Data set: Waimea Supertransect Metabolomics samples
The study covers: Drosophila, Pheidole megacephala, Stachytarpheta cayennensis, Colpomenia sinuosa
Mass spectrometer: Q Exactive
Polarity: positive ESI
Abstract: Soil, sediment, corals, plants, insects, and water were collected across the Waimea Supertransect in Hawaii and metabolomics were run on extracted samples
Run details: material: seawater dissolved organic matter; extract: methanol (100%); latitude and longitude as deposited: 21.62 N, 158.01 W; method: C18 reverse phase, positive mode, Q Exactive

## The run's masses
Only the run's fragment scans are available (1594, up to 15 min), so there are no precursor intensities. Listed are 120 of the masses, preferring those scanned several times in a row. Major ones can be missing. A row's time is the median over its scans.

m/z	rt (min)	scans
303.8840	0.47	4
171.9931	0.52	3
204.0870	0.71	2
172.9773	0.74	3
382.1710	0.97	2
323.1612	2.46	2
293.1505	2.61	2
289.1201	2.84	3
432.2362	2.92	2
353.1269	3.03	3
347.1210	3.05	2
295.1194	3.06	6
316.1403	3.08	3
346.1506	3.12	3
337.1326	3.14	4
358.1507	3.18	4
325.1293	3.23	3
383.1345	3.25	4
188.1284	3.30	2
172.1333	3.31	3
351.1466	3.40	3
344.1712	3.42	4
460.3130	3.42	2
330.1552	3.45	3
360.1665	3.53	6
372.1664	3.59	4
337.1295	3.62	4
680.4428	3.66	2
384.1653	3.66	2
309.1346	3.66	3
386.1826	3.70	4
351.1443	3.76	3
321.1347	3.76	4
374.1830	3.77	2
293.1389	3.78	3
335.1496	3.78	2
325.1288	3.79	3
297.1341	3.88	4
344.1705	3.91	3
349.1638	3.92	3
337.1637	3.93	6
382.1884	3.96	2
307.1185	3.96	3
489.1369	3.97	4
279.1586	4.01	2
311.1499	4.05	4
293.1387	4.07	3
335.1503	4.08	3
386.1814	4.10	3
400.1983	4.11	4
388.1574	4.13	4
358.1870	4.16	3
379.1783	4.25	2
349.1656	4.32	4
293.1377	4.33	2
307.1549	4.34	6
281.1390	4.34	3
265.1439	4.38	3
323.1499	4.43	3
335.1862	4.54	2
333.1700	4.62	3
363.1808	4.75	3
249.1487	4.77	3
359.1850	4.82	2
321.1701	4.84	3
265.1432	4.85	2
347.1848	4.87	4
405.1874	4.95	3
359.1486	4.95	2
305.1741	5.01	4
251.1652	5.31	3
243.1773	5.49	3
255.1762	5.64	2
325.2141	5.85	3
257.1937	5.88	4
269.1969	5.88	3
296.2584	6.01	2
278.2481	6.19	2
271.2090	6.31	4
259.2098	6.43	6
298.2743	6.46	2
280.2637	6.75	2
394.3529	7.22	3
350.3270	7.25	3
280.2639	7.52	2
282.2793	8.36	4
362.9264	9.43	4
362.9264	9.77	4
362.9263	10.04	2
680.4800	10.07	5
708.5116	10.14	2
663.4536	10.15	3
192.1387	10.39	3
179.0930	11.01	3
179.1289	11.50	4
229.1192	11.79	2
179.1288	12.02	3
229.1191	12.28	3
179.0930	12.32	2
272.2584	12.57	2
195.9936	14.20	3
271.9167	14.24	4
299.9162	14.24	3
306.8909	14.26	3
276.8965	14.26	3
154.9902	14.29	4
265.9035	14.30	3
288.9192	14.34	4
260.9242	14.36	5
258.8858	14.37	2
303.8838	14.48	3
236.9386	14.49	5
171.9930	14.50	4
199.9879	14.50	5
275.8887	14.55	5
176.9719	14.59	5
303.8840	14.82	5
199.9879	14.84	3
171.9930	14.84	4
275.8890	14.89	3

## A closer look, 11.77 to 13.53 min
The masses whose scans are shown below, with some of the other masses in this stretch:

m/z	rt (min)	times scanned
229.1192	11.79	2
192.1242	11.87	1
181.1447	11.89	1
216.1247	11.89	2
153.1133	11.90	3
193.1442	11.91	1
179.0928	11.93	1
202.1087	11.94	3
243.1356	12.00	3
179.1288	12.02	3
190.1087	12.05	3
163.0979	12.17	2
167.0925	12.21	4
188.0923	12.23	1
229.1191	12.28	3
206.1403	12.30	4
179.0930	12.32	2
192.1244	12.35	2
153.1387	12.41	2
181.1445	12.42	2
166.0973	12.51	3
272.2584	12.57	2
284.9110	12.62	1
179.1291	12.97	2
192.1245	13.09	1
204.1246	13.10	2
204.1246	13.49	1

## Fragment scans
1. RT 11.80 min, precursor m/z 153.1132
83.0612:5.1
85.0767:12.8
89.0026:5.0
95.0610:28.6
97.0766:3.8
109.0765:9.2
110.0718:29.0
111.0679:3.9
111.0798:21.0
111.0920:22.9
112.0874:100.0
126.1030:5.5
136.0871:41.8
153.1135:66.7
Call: Ion formula C7H13N4+; adduct and structure open.
Assigned peaks:
- 153.1135 C7H13N4+ precursor
- 136.0871 C7H10N3+ (NH3 lost)
- 126.1030 C6H12N3+ (HCN lost)
- 112.0874 C5H10N3+ (C2H3N lost)
- 111.0920 C6H11N2+ (CH2N2 lost)
- 110.0718 C5H8N3+ (C2H5N lost)
- 109.0765 C6H9N2+ (CH4N2 lost)
- 95.0610 C5H7N2+ (C2H6N2 lost)
- 85.0767 C4H9N2+ (C3H4N2 lost)
- 83.0612 C4H7N2+ (C3H6N2 lost)

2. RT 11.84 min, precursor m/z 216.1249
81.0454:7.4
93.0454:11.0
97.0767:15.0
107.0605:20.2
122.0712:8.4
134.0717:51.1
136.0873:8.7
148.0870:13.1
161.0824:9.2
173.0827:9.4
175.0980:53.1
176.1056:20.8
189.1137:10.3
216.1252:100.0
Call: Ion formula C11H14N5+; adduct and structure open.
Assigned peaks:
- 216.1252 C11H14N5+ precursor
- 189.1137 C10H13N4+ (HCN lost)
- 176.1056 C9H12N4+•
- 175.0980 C9H11N4+ (C2H3N lost)
- 173.0827 C9H9N4+ (C2H5N lost)
- 161.0824 C8H9N4+ (C3H5N lost)
- 148.0870 C8H10N3+ (C3H4N2 lost)
- 136.0873 C7H10N3+ (C4H4N2 lost)
- 134.0717 C7H8N3+ (C4H6N2 lost)
- 122.0712 C6H8N3+ (C5H6N2 lost)
- 107.0605 C6H7N2+
- 97.0767 C5H9N2+
- 93.0454 C5H5N2+
- 81.0454 C4H5N2+

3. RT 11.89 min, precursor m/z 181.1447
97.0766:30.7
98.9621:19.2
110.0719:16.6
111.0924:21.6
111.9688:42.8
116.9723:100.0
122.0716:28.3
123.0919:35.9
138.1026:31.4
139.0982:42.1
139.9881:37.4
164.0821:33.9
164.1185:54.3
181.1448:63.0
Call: Best ion formula, uncertain: C9H17N4+.
Assigned peaks:
- 181.1448 C9H17N4+ precursor
- 164.1185 C9H14N3+ (NH3 lost)
- 139.0982 C6H11N4+ (C3H6 lost)
- 138.1026 C7H12N3+ (C2H5N lost)
- 123.0919 C7H11N2+ (C2H6N2 lost)
- 122.0716 C6H8N3+ (C3H9N lost)
- 111.0924 C6H11N2+ (C3H6N2 lost)
- 110.0719 C5H8N3+ (C4H9N lost)
- 97.0766 C5H9N2+ (C4H8N2 lost)

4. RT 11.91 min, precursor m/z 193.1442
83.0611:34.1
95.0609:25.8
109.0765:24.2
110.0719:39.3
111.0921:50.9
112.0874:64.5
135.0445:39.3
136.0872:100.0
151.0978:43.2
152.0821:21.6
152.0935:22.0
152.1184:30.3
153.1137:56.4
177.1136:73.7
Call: Best ion formula, uncertain: C10H17N4+.
Assigned peaks:
- 153.1137 C7H13N4+ (C3H4 lost)
- 152.1184 C8H14N3+ (C2H3N lost)
- 151.0978 C7H11N4+ (C3H6 lost)
- 136.0872 C7H10N3+ (C3H7N lost)
- 112.0874 C5H10N3+ (C5H7N lost)
- 111.0921 C6H11N2+ (C4H6N2 lost)
- 110.0719 C5H8N3+ (C5H9N lost)
- 109.0765 C6H9N2+ (C4H8N2 lost)
- 95.0609 C5H7N2+ (C5H10N2 lost)
- 83.0611 C4H7N2+

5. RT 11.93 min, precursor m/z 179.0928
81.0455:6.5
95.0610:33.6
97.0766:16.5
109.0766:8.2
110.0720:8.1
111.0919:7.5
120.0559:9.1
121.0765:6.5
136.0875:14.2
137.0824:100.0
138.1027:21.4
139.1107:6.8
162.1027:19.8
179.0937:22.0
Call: Ion C8H11N4O+, likely [M+H]+ of C8H10N4O; structure open.
Assigned peaks:
- 179.0937 C8H11N4O+ precursor
- 137.0824 C6H9N4+ (C2H2O lost)
- 136.0875 C7H10N3+ (HNCO lost)
- 121.0765 C7H9N2+ (CH2N2O lost)
- 120.0559 C6H6N3+ (C2H5NO lost)
- 111.0919 C6H11N2+ (C2N2O lost)
- 110.0720 C5H8N3+ (C3H3NO lost)
- 109.0766 C6H9N2+ (C2H2N2O lost)
- 97.0766 C5H9N2+ (C3H2N2O lost)
- 95.0610 C5H7N2+ (C3H4N2O lost)
- 81.0455 C4H5N2+ (C4H6N2O lost)

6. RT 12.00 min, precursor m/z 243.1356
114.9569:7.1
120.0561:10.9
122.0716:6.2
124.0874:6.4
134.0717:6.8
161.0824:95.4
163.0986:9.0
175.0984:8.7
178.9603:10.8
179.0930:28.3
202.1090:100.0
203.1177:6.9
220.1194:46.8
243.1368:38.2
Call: Ion formula C12H15N6+; adduct and structure open. Another ion of the same compound would help confirm this.
Assigned peaks:
- 243.1368 C12H15N6+ precursor
- 202.1090 C10H12N5+ (C2H3N lost)
- 175.0984 C9H11N4+ (C3H4N2 lost)
- 163.0986 C8H11N4+ (C4H4N2 lost)
- 161.0824 C8H9N4+ (C4H6N2 lost)
- 134.0717 C7H8N3+
- 124.0874 C6H10N3+
- 122.0716 C6H8N3+
- 120.0561 C6H6N3+

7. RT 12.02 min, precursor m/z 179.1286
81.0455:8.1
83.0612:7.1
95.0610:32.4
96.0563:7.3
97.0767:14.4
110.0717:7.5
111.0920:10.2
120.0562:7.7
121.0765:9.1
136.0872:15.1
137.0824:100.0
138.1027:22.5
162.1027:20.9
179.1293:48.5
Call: Ion formula C9H15N4+; adduct and structure open.
Assigned peaks:
- 179.1293 C9H15N4+ precursor
- 162.1027 C9H12N3+ (NH3 lost)
- 138.1027 C7H12N3+ (C2H3N lost)
- 137.0824 C6H9N4+ (C3H6 lost)
- 136.0872 C7H10N3+ (C2H5N lost)
- 121.0765 C7H9N2+ (C2H6N2 lost)
- 120.0562 C6H6N3+ (C3H9N lost)
- 111.0920 C6H11N2+ (C3H4N2 lost)
- 110.0717 C5H8N3+ (C4H7N lost)
- 97.0767 C5H9N2+ (C4H6N2 lost)
- 96.0563 C4H6N3+ (C5H9N lost)
- 95.0610 C5H7N2+ (C4H8N2 lost)
- 83.0612 C4H7N2+ (C5H8N2 lost)
- 81.0455 C4H5N2+ (C5H10N2 lost)

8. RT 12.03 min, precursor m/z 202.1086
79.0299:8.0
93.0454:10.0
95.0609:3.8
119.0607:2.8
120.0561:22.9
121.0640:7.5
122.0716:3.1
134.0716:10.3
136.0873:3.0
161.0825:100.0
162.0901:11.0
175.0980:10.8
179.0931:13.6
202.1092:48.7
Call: Ion formula C10H12N5+; adduct and structure open.
Assigned peaks:
- 202.1092 C10H12N5+ precursor
- 175.0980 C9H11N4+ (HCN lost)
- 162.0901 C8H10N4+•
- 161.0825 C8H9N4+ (C2H3N lost)
- 134.0716 C7H8N3+ (C3H4N2 lost)
- 120.0561 C6H6N3+ (C4H6N2 lost)
- 93.0454 C5H5N2+
- 79.0299 C4H3N2+

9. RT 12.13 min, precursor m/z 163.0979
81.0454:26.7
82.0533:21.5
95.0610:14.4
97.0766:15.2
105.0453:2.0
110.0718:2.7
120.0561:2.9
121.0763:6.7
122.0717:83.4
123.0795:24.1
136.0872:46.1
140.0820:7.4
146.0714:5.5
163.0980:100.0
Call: Ion formula C8H11N4+; adduct and structure open.
Assigned peaks:
- 163.0980 C8H11N4+ precursor
- 146.0714 C8H8N3+ (NH3 lost)
- 136.0872 C7H10N3+ (HCN lost)
- 123.0795 C6H9N3+•
- 122.0717 C6H8N3+ (C2H3N lost)
- 121.0763 C7H9N2+ (CH2N2 lost)
- 97.0766 C5H9N2+ (C3H2N2 lost)
- 95.0610 C5H7N2+ (C3H4N2 lost)
- 81.0454 C4H5N2+ (C4H6N2 lost)

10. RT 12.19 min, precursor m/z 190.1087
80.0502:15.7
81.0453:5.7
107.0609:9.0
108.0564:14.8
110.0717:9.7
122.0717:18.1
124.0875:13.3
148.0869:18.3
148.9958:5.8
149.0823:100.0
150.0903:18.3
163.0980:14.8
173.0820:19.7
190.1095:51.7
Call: Ion formula C9H12N5+; adduct and structure open.
Assigned peaks:
- 190.1095 C9H12N5+ precursor
- 173.0820 C9H9N4+ (NH3 lost)
- 163.0980 C8H11N4+ (HCN lost)
- 150.0903 C7H10N4+•
- 149.0823 C7H9N4+ (C2H3N lost)
- 148.0869 C8H10N3+ (CH2N2 lost)
- 124.0875 C6H10N3+ (C3H2N2 lost)
- 122.0717 C6H8N3+ (C3H4N2 lost)
- 110.0717 C5H8N3+ (C4H4N2 lost)
- 108.0564 C5H6N3+ (C4H6N2 lost)
- 107.0609 C6H7N2+ (C3H5N3 lost)
- 81.0453 C4H5N2+
- 80.0502 C5H6N+

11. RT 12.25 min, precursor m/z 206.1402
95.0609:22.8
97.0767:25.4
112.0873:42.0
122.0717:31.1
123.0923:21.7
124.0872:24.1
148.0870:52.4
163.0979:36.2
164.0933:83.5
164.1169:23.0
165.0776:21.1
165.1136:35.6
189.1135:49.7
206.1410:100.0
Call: Ion formula C10H16N5+; adduct and structure open.
Assigned peaks:
- 206.1410 C10H16N5+ precursor
- 189.1135 C10H13N4+ (NH3 lost)
- 165.1136 C8H13N4+ (C2H3N lost)
- 164.0933 C7H10N5+ (C3H6 lost)
- 163.0979 C8H11N4+ (C2H5N lost)
- 148.0870 C8H10N3+ (C2H6N2 lost)
- 124.0872 C6H10N3+ (C4H6N2 lost)
- 123.0923 C7H11N2+ (C3H5N3 lost)
- 122.0717 C6H8N3+ (C4H8N2 lost)
- 112.0873 C5H10N3+ (C5H6N2 lost)
- 97.0767 C5H9N2+
- 95.0609 C5H7N2+

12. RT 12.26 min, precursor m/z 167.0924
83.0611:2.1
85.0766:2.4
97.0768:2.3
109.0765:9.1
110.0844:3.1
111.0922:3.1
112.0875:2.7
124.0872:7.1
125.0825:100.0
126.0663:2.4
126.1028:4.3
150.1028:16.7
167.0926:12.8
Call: Ion C7H11N4O+, likely [M+H]+ of C7H10N4O; structure open. Likely class: Organonitrogen compounds.
Assigned peaks:
- 167.0926 C7H11N4O+ precursor
- 125.0825 C5H9N4+ (C2H2O lost)
- 124.0872 C6H10N3+ (HNCO lost)
- 109.0765 C6H9N2+ (CH2N2O lost)
Ranked candidates for C7H10N4O [M+H]+:
- CC(=O)Nc1nc(C)nc(C)n1 (in silico), p=0.09
- CC(=O)Nc1nnc(C)c(C)n1 (in silico), p=0.05
- N-(4-amino-2-methylpyrimidin-5-yl)acetamide, CC(=O)Nc1cnc(C)nc1N, p=0.04
- other, p=0.82

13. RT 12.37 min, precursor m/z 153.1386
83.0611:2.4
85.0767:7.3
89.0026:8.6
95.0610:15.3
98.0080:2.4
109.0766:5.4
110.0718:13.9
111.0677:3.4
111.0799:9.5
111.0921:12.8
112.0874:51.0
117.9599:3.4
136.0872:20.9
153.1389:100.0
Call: Best ion formula, uncertain: C9H17N2+. This spectrum alone may not be enough to confirm it.

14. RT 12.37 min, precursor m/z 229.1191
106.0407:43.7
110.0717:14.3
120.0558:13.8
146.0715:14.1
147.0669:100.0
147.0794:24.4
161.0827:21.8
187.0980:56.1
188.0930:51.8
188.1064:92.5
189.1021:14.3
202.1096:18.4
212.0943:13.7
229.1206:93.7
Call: Best ion formula, uncertain: C11H13N6+.
Assigned peaks:
- 229.1206 C11H13N6+ precursor
- 212.0943 C11H10N5+ (NH3 lost)
- 202.1096 C10H12N5+ (HCN lost)
- 188.1064 C10H12N4+•
- 188.0930 C9H10N5+ (C2H3N lost)
- 187.0980 C10H11N4+ (CH2N2 lost)
- 161.0827 C8H9N4+ (C3H4N2 lost)
- 147.0794 C8H9N3+•
- 147.0669 C7H7N4+ (C4H6N2 lost)
- 146.0715 C8H8N3+ (C3H5N3 lost)
- 120.0558 C6H6N3+
- 110.0717 C5H8N3+
- 106.0407 C5H4N3+

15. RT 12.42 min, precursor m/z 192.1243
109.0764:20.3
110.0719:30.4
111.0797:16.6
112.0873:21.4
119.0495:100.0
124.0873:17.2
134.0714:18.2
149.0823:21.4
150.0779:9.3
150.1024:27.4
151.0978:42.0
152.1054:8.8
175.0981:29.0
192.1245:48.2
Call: Best ion formula, uncertain: C9H14N5+.
Assigned peaks:
- 192.1245 C9H14N5+ precursor
- 175.0981 C9H11N4+ (NH3 lost)
- 151.0978 C7H11N4+ (C2H3N lost)
- 150.1024 C8H12N3+ (CH2N2 lost)
- 150.0779 C6H8N5+ (C3H6 lost)
- 149.0823 C7H9N4+ (C2H5N lost)
- 134.0714 C7H8N3+ (C2H6N2 lost)
- 124.0873 C6H10N3+ (C3H4N2 lost)
- 112.0873 C5H10N3+ (C4H4N2 lost)
- 110.0719 C5H8N3+ (C4H6N2 lost)
- 109.0764 C6H9N2+ (C3H5N3 lost)

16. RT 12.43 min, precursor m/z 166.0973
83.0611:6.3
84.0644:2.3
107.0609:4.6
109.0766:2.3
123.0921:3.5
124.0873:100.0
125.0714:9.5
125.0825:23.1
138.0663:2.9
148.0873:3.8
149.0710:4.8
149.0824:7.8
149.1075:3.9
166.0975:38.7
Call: Ion C8H12N3O+, likely [M+H]+ of C8H11N3O; structure open.
Assigned peaks:
- 166.0975 C8H12N3O+ precursor
- 149.0710 C8H9N2O+ (NH3 lost)
- 125.0714 C6H9N2O+ (C2H3N lost)
- 124.0873 C6H10N3+ (C2H2O lost)
- 107.0609 C6H7N2+ (C2H5NO lost)
- 83.0611 C4H7N2+ (C4H5NO lost)
Ranked candidates for C8H11N3O [M+H]+:
- N-(2,5-dimethylpyrimidin-4-yl)acetamide, CC(=O)Nc1nc(C)ncc1C (in silico), p=0.09
- CC(=O)Nc1cnc(C)nc1C (in silico), p=0.04
- CC(=O)Nc1nc(C)cnc1C (in silico), p=0.04
- other, p=0.83

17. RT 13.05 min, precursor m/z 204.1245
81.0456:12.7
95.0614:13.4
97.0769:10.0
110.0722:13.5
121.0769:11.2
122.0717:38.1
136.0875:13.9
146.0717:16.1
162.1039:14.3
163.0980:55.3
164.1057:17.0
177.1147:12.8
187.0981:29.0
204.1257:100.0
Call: Ion formula C10H14N5+; adduct and structure open.
Assigned peaks:
- 204.1257 C10H14N5+ precursor
- 187.0981 C10H11N4+ (NH3 lost)
- 164.1057 C8H12N4+•
- 163.0980 C8H11N4+ (C2H3N lost)
- 162.1039 C9H12N3+ (CH2N2 lost)
- 146.0717 C8H8N3+ (C2H6N2 lost)
- 136.0875 C7H10N3+ (C3H4N2 lost)
- 122.0717 C6H8N3+ (C4H6N2 lost)
- 121.0769 C7H9N2+ (C3H5N3 lost)
- 110.0722 C5H8N3+ (C5H6N2 lost)
- 97.0769 C5H9N2+
- 95.0614 C5H7N2+
- 81.0456 C4H5N2+

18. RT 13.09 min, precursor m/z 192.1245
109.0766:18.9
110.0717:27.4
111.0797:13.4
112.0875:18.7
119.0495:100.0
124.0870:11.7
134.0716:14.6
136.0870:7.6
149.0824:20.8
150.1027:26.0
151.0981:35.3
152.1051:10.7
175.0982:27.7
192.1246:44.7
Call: Best ion formula, uncertain: C9H14N5+.
Assigned peaks:
- 192.1246 C9H14N5+ precursor
- 175.0982 C9H11N4+ (NH3 lost)
- 152.1051 C7H12N4+•
- 151.0981 C7H11N4+ (C2H3N lost)
- 150.1027 C8H12N3+ (CH2N2 lost)
- 149.0824 C7H9N4+ (C2H5N lost)
- 136.0870 C7H10N3+ (C2H4N2 lost)
- 134.0716 C7H8N3+ (C2H6N2 lost)
- 124.0870 C6H10N3+ (C3H4N2 lost)
- 119.0495 C6H5N3+•
- 112.0875 C5H10N3+ (C4H4N2 lost)
- 110.0717 C5H8N3+ (C4H6N2 lost)
- 109.0766 C6H9N2+ (C3H5N3 lost)

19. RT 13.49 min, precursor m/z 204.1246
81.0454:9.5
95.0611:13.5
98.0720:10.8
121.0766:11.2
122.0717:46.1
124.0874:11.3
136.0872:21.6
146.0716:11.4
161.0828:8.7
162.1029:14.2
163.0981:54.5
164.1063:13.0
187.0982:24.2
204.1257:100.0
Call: Ion formula C10H14N5+; adduct and structure open.
Assigned peaks:
- 204.1257 C10H14N5+ precursor
- 187.0982 C10H11N4+ (NH3 lost)
- 164.1063 C8H12N4+•
- 163.0981 C8H11N4+ (C2H3N lost)
- 162.1029 C9H12N3+ (CH2N2 lost)
- 161.0828 C8H9N4+ (C2H5N lost)
- 146.0716 C8H8N3+ (C2H6N2 lost)
- 136.0872 C7H10N3+ (C3H4N2 lost)
- 124.0874 C6H10N3+ (C4H4N2 lost)
- 122.0717 C6H8N3+ (C4H6N2 lost)
- 121.0766 C7H9N2+ (C3H5N3 lost)
- 98.0720 C4H8N3+
- 95.0611 C5H7N2+
- 81.0454 C4H5N2+

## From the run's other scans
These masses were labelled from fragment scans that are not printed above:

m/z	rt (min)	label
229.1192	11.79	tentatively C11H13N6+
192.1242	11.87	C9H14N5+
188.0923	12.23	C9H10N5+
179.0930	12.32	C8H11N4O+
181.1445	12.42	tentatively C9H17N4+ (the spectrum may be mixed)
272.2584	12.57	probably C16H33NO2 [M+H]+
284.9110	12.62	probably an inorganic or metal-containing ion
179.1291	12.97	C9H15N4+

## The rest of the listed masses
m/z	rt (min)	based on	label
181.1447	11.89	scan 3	tentatively C9H17N4+
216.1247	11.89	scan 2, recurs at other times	C11H14N5+ (perhaps background, or a peak's tail)
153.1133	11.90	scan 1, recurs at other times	C7H13N4+ (perhaps background, or a peak's tail)
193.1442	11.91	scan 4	tentatively C10H17N4+
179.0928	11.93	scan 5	probably C8H10N4O [M+H]+
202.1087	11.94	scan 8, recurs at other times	C10H12N5+ (perhaps background, or a peak's tail)
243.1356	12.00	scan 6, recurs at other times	probably C12H15N6+ (perhaps background, or a peak's tail)
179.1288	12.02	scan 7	C9H15N4+
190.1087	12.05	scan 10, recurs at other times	C9H12N5+ (perhaps background, or a peak's tail)
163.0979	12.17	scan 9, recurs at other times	C8H11N4+ (perhaps background, or a peak's tail)
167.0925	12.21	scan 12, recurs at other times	probably C7H10N4O [M+H]+ (perhaps background, or a peak's tail)
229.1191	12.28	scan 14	tentatively C11H13N6+
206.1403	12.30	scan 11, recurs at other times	C10H16N5+ (perhaps background, or a peak's tail)
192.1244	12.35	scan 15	tentatively C9H14N5+
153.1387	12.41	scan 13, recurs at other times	tentatively C9H17N2+ (perhaps background, or a peak's tail)
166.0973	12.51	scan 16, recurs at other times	probably C8H11N3O [M+H]+ (perhaps background, or a peak's tail)
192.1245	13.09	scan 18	tentatively C9H14N5+
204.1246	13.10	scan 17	C10H14N5+
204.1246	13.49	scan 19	C10H14N5+